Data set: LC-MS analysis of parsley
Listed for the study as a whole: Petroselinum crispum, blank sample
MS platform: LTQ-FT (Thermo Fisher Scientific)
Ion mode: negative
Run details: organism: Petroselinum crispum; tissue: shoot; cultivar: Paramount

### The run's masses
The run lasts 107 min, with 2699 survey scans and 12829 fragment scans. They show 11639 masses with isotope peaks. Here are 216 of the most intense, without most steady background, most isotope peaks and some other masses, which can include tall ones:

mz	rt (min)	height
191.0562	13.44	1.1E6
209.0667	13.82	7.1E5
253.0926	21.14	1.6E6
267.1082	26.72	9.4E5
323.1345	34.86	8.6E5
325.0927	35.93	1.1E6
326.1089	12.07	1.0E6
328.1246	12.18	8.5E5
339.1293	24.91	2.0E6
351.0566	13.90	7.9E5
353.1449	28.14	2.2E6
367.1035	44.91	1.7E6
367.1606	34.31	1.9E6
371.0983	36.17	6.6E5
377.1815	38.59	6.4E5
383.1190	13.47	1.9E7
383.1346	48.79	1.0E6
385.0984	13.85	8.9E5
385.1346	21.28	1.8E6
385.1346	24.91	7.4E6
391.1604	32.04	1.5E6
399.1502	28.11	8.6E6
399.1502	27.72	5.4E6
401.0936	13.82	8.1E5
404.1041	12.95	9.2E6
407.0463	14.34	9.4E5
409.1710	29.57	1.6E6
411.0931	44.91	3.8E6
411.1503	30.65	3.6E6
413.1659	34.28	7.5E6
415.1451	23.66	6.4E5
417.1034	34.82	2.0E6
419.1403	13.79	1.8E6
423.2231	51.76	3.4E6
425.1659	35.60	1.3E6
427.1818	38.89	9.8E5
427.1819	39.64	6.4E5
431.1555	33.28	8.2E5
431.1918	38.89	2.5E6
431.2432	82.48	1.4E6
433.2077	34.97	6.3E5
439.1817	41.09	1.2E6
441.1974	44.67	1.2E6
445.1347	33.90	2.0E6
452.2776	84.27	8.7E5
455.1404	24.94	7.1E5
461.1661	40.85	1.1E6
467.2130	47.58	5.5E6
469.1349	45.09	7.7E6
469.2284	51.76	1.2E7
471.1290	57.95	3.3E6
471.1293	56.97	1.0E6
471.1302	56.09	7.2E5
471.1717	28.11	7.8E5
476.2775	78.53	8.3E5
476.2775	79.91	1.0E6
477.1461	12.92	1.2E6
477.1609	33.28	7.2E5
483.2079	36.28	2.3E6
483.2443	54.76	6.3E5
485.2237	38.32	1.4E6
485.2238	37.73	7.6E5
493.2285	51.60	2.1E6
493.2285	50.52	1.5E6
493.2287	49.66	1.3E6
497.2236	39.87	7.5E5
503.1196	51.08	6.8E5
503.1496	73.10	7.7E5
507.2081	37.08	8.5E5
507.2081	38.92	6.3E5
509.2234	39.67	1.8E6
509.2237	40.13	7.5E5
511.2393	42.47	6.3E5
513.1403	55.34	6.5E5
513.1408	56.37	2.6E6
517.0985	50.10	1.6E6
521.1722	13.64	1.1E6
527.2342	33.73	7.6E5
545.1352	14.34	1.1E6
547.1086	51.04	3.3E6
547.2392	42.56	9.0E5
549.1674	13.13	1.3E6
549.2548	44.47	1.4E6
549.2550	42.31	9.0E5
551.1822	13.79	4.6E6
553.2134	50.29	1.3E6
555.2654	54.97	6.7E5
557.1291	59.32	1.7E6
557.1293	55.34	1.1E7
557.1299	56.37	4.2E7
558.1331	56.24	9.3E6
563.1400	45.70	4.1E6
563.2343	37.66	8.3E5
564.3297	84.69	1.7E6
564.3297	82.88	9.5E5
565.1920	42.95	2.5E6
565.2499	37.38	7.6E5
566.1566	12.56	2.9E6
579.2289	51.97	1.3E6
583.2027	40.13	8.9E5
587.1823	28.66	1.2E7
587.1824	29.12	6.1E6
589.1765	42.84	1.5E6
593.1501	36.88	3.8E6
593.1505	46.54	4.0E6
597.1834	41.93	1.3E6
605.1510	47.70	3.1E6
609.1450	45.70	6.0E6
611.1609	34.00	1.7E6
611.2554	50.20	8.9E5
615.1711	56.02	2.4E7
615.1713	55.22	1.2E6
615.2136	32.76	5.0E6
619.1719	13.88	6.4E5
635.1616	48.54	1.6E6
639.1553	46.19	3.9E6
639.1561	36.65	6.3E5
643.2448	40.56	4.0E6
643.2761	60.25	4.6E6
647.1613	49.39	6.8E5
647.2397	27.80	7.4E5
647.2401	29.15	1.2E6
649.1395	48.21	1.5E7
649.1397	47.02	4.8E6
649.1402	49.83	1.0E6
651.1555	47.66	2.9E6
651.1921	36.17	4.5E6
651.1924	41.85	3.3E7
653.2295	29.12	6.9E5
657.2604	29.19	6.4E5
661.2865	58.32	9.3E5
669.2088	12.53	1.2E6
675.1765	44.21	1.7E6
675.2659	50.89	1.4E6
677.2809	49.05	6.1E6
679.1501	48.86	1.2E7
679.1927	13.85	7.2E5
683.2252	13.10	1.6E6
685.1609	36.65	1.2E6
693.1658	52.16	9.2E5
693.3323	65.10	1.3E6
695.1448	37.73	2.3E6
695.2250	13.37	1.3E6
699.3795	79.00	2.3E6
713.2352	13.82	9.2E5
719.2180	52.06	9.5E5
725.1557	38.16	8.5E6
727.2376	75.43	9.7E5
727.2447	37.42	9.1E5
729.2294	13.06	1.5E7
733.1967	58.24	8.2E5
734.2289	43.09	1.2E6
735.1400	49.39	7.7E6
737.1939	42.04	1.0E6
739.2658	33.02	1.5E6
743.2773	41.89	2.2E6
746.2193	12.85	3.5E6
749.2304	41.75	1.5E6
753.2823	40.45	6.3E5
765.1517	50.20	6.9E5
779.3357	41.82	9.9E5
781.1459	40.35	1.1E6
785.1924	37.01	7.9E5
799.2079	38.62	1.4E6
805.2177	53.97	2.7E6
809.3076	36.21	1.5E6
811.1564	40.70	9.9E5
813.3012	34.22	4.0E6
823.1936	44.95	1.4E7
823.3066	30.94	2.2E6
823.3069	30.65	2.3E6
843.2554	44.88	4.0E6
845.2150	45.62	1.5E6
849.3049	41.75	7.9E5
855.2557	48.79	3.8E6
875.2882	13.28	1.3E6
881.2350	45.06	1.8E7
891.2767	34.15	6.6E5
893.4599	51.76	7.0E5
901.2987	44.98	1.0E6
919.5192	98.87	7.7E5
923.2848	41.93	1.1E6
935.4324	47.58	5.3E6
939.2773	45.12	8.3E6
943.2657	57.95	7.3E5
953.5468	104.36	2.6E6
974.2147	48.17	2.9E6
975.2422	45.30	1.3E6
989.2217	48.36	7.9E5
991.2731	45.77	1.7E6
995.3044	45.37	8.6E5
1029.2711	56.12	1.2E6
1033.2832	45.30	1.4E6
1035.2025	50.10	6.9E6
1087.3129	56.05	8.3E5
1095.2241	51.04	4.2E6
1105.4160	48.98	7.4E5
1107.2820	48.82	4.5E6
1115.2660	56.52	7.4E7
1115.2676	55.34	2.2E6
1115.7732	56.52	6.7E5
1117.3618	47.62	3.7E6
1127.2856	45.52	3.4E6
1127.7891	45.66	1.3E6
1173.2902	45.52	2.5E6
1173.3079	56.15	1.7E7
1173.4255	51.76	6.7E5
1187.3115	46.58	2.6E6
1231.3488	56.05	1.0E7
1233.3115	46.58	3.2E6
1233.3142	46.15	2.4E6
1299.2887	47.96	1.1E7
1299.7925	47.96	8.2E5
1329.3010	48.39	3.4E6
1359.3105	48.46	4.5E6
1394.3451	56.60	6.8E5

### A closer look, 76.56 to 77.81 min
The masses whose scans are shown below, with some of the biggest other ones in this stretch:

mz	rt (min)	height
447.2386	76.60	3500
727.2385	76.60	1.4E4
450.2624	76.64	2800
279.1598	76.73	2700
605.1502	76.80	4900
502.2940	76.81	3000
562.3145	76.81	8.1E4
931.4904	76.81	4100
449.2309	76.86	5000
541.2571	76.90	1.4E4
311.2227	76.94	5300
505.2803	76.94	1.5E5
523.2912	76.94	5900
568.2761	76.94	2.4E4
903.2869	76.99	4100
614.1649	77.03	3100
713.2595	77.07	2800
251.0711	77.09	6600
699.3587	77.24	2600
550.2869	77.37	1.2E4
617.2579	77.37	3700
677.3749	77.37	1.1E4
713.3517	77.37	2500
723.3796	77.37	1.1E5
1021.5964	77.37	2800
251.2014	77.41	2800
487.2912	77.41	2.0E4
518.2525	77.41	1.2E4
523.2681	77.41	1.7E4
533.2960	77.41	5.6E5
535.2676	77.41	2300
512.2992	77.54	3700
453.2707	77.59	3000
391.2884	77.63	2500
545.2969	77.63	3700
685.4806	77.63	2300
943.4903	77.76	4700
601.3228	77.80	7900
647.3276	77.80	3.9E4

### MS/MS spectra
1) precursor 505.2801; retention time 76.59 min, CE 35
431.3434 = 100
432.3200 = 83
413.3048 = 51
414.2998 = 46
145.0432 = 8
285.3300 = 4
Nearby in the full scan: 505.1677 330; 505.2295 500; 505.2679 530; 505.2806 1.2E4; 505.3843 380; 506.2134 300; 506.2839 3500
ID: Ion formula probably C28H41O8-. Much of the strong signal is not assigned to this ion.

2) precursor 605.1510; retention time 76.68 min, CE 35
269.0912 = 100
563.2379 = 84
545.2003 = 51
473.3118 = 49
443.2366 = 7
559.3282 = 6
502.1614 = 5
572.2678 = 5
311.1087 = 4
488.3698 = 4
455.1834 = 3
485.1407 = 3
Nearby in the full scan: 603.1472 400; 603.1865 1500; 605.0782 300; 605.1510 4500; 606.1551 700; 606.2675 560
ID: The ion is C28H29O15-. This scan alone may not settle the call. Much of the strong signal is not assigned to this ion.

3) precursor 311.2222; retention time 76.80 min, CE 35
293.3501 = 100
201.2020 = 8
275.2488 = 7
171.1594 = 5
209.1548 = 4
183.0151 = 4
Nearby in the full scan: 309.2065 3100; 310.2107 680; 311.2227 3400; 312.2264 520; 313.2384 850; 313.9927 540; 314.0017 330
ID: Ion formula probably C18H31O4-. This scan alone may not settle the call. Much of the strong signal is not assigned to this ion.

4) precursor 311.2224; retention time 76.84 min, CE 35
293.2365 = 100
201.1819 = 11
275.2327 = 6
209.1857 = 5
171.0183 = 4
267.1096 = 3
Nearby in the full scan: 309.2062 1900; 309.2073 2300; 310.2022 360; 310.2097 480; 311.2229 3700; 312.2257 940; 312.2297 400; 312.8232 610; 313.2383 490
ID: Ion formula probably C18H31O4-. Much of the strong signal is not assigned to this ion.

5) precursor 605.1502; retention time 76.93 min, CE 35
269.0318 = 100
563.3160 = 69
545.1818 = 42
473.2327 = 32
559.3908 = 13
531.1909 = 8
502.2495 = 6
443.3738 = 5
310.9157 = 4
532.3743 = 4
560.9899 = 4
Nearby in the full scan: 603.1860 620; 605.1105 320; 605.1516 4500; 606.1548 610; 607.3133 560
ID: The ion is C28H29O15-. This scan alone may not settle the call. Much of the strong signal is not assigned to this ion.

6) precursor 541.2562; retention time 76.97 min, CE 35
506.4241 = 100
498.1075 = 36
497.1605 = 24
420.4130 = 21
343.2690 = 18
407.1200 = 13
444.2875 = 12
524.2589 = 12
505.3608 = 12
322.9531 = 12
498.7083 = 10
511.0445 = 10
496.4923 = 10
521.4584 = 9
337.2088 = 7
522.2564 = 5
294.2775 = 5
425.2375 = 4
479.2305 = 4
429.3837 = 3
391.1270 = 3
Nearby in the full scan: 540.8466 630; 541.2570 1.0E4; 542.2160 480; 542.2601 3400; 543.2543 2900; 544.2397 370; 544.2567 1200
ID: This mass peaks at the same time as that of scan 1, and the two masses fit one molecule, C28H42O8, as [M-H]- there and [M+Cl]- here. That would make the ion C28H42ClO8-.

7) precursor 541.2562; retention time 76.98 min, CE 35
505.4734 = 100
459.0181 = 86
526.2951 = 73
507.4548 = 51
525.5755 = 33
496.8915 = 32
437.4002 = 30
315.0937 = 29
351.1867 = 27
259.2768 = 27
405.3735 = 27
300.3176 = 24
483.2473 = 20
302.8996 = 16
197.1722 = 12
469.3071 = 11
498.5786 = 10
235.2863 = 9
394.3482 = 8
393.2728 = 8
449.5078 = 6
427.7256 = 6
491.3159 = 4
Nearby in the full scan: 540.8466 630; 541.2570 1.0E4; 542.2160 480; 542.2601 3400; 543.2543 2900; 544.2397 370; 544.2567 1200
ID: This mass peaks at the same time as that of scan 1, and the two masses fit one molecule, C28H42O8, as [M-H]- there and [M+Cl]- here. The ion is then C28H42ClO8-.

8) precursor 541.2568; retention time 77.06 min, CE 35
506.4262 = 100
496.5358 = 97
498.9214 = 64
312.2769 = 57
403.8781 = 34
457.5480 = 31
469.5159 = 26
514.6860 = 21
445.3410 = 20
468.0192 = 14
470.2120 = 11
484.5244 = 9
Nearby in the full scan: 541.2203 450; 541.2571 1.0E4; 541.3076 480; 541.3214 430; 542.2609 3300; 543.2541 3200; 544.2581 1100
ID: This mass peaks at the same time as that of scan 1, and together they fit one molecule, C28H42O8, as [M-H]- there and [M+Cl]- here. The ion is then C28H42ClO8-.

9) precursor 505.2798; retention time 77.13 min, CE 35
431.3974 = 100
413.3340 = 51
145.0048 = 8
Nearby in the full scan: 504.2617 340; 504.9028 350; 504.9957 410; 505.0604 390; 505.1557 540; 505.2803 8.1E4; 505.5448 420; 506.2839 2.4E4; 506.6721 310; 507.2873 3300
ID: The ion is C28H41O8-. This scan alone may not settle the call. Much of the strong signal is not assigned to this ion.

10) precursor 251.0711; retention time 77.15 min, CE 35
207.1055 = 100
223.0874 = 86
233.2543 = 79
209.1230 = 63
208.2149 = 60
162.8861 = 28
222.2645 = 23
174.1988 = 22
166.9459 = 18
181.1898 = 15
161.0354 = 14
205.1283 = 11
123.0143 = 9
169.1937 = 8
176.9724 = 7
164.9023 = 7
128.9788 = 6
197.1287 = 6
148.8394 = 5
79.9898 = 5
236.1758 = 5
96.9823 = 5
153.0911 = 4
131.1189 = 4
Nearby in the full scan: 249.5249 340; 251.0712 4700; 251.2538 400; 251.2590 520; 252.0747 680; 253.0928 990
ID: Ion formula probably C16H11O3-. This scan alone may not settle the call.

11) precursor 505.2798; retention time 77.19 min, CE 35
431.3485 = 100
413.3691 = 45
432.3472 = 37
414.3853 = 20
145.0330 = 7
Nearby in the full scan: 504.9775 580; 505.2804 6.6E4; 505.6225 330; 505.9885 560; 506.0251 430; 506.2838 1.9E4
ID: The ion is C28H41O8-. This scan alone may not settle the call. Much of the strong signal is not assigned to this ion.

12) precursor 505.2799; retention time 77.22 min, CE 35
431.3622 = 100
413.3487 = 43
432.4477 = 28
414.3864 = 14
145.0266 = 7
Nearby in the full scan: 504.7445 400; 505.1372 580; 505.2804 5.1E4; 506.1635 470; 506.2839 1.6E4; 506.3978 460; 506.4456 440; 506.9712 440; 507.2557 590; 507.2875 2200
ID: Ion formula probably C28H41O8-. Much of the strong signal is not assigned to this ion.

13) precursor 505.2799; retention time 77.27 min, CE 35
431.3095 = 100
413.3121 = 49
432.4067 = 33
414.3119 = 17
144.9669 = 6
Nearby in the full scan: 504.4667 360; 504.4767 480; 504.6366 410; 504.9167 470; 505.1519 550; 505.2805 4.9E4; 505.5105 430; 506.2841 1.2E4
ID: The ion is C28H41O8-. This scan alone may not settle the call. Much of the strong signal is not assigned to this ion.

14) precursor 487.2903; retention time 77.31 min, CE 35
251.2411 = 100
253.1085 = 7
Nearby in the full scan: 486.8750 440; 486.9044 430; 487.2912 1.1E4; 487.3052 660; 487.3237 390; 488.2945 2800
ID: Ion formula probably C25H43O9-. Much of the strong signal is not assigned to this ion.

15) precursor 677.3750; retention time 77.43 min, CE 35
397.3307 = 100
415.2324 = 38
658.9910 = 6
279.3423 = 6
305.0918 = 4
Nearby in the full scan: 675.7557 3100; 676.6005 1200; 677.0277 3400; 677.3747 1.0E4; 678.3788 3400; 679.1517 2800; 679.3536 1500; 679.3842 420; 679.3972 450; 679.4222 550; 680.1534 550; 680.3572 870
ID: Formula candidates: C27H58N4O13P-, score 0.40.

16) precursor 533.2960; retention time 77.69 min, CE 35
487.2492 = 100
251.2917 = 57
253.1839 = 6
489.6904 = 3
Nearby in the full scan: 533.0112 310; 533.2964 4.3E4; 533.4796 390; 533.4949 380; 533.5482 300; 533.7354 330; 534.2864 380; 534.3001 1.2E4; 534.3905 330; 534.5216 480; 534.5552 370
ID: This mass peaks at the same time as that of scan 14, and together they fit one molecule, C25H44O9, as [M-H]- there and [M+HCOO]- here. That would make the ion C26H45O11-.

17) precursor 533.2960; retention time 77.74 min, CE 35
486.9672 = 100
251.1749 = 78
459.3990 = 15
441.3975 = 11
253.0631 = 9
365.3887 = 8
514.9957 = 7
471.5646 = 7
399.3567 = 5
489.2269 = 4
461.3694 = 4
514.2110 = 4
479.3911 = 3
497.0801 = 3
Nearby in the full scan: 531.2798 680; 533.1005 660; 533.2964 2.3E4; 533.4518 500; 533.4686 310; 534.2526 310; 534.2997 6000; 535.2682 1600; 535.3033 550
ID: This mass peaks at the same time as that of scan 14, and the two masses fit one molecule, C25H44O9, as [M-H]- there and [M+HCOO]- here. The ion is then C26H45O11-.

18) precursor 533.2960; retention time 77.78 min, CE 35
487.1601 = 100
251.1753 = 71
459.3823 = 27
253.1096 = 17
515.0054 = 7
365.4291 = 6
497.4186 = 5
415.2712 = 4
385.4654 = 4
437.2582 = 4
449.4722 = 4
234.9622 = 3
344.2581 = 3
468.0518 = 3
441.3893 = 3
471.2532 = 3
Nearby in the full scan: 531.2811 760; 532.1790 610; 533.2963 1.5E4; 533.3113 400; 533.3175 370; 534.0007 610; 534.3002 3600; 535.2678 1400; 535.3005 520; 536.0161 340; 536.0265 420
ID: This mass peaks at the same time as that of scan 14, and the two masses fit one molecule, C25H44O9, as [M-H]- there and [M+HCOO]- here. The ion is then C26H45O11-.

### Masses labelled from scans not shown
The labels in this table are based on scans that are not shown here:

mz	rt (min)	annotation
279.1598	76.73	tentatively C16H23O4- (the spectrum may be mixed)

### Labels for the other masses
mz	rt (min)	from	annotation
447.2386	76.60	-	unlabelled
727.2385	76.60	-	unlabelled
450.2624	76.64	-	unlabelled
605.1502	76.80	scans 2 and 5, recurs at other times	probably C28H29O15- (the spectrum may be mixed) (perhaps background, or a peak's tail)
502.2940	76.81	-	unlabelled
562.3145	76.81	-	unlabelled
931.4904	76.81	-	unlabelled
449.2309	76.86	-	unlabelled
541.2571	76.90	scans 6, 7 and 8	tentatively C28H42ClO8- (the spectrum may be mixed), which with 505.2803 and 568.2761 fits [M+Cl]- of C28H42O8
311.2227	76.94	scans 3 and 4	tentatively C18H31O4- (the spectrum may be mixed)
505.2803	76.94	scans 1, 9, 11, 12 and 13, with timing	probably [M-H]- of the molecule that gives 541.2571 (tentatively C28H42O8)
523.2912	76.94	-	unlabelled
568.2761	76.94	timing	probably [M+NO3]- of the molecule that gives 541.2571 (tentatively C28H42O8)
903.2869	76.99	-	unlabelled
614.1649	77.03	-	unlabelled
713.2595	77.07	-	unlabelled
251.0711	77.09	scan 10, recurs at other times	tentatively C16H11O3- (perhaps background, or a peak's tail)
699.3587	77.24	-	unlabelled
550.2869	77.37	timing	probably [M+NO3]- of the molecule that gives 533.2960 (C25H44O9)
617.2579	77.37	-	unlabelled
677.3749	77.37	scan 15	unlabelled
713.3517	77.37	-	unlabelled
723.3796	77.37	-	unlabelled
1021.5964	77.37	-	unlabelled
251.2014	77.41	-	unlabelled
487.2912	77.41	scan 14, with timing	probably [M-H]- of the molecule that gives 533.2960 (C25H44O9)
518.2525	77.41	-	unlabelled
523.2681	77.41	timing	probably [M+Cl]- of the molecule that gives 533.2960 (C25H44O9)
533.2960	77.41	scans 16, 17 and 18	probably C26H45O11- (the spectrum may be mixed), which with 487.2912, 523.2681 and 550.2869 fits [M+HCOO]- of C25H44O9
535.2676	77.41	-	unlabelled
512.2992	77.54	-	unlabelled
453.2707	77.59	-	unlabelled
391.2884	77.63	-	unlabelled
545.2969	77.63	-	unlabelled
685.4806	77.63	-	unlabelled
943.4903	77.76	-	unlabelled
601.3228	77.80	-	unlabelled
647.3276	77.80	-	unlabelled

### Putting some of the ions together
- At 76.90 min, 3 masses probably come from one molecule, C28H42O8: 541.2571 [M+Cl]-, 505.2803 [M-H]- and 568.2761 [M+NO3]-.
- At 77.41 min, 4 masses probably come from one molecule, C25H44O9: 533.2960 [M+HCOO]-, 487.2912 [M-H]-, 523.2681 [M+Cl]- and 550.2869 [M+NO3]-.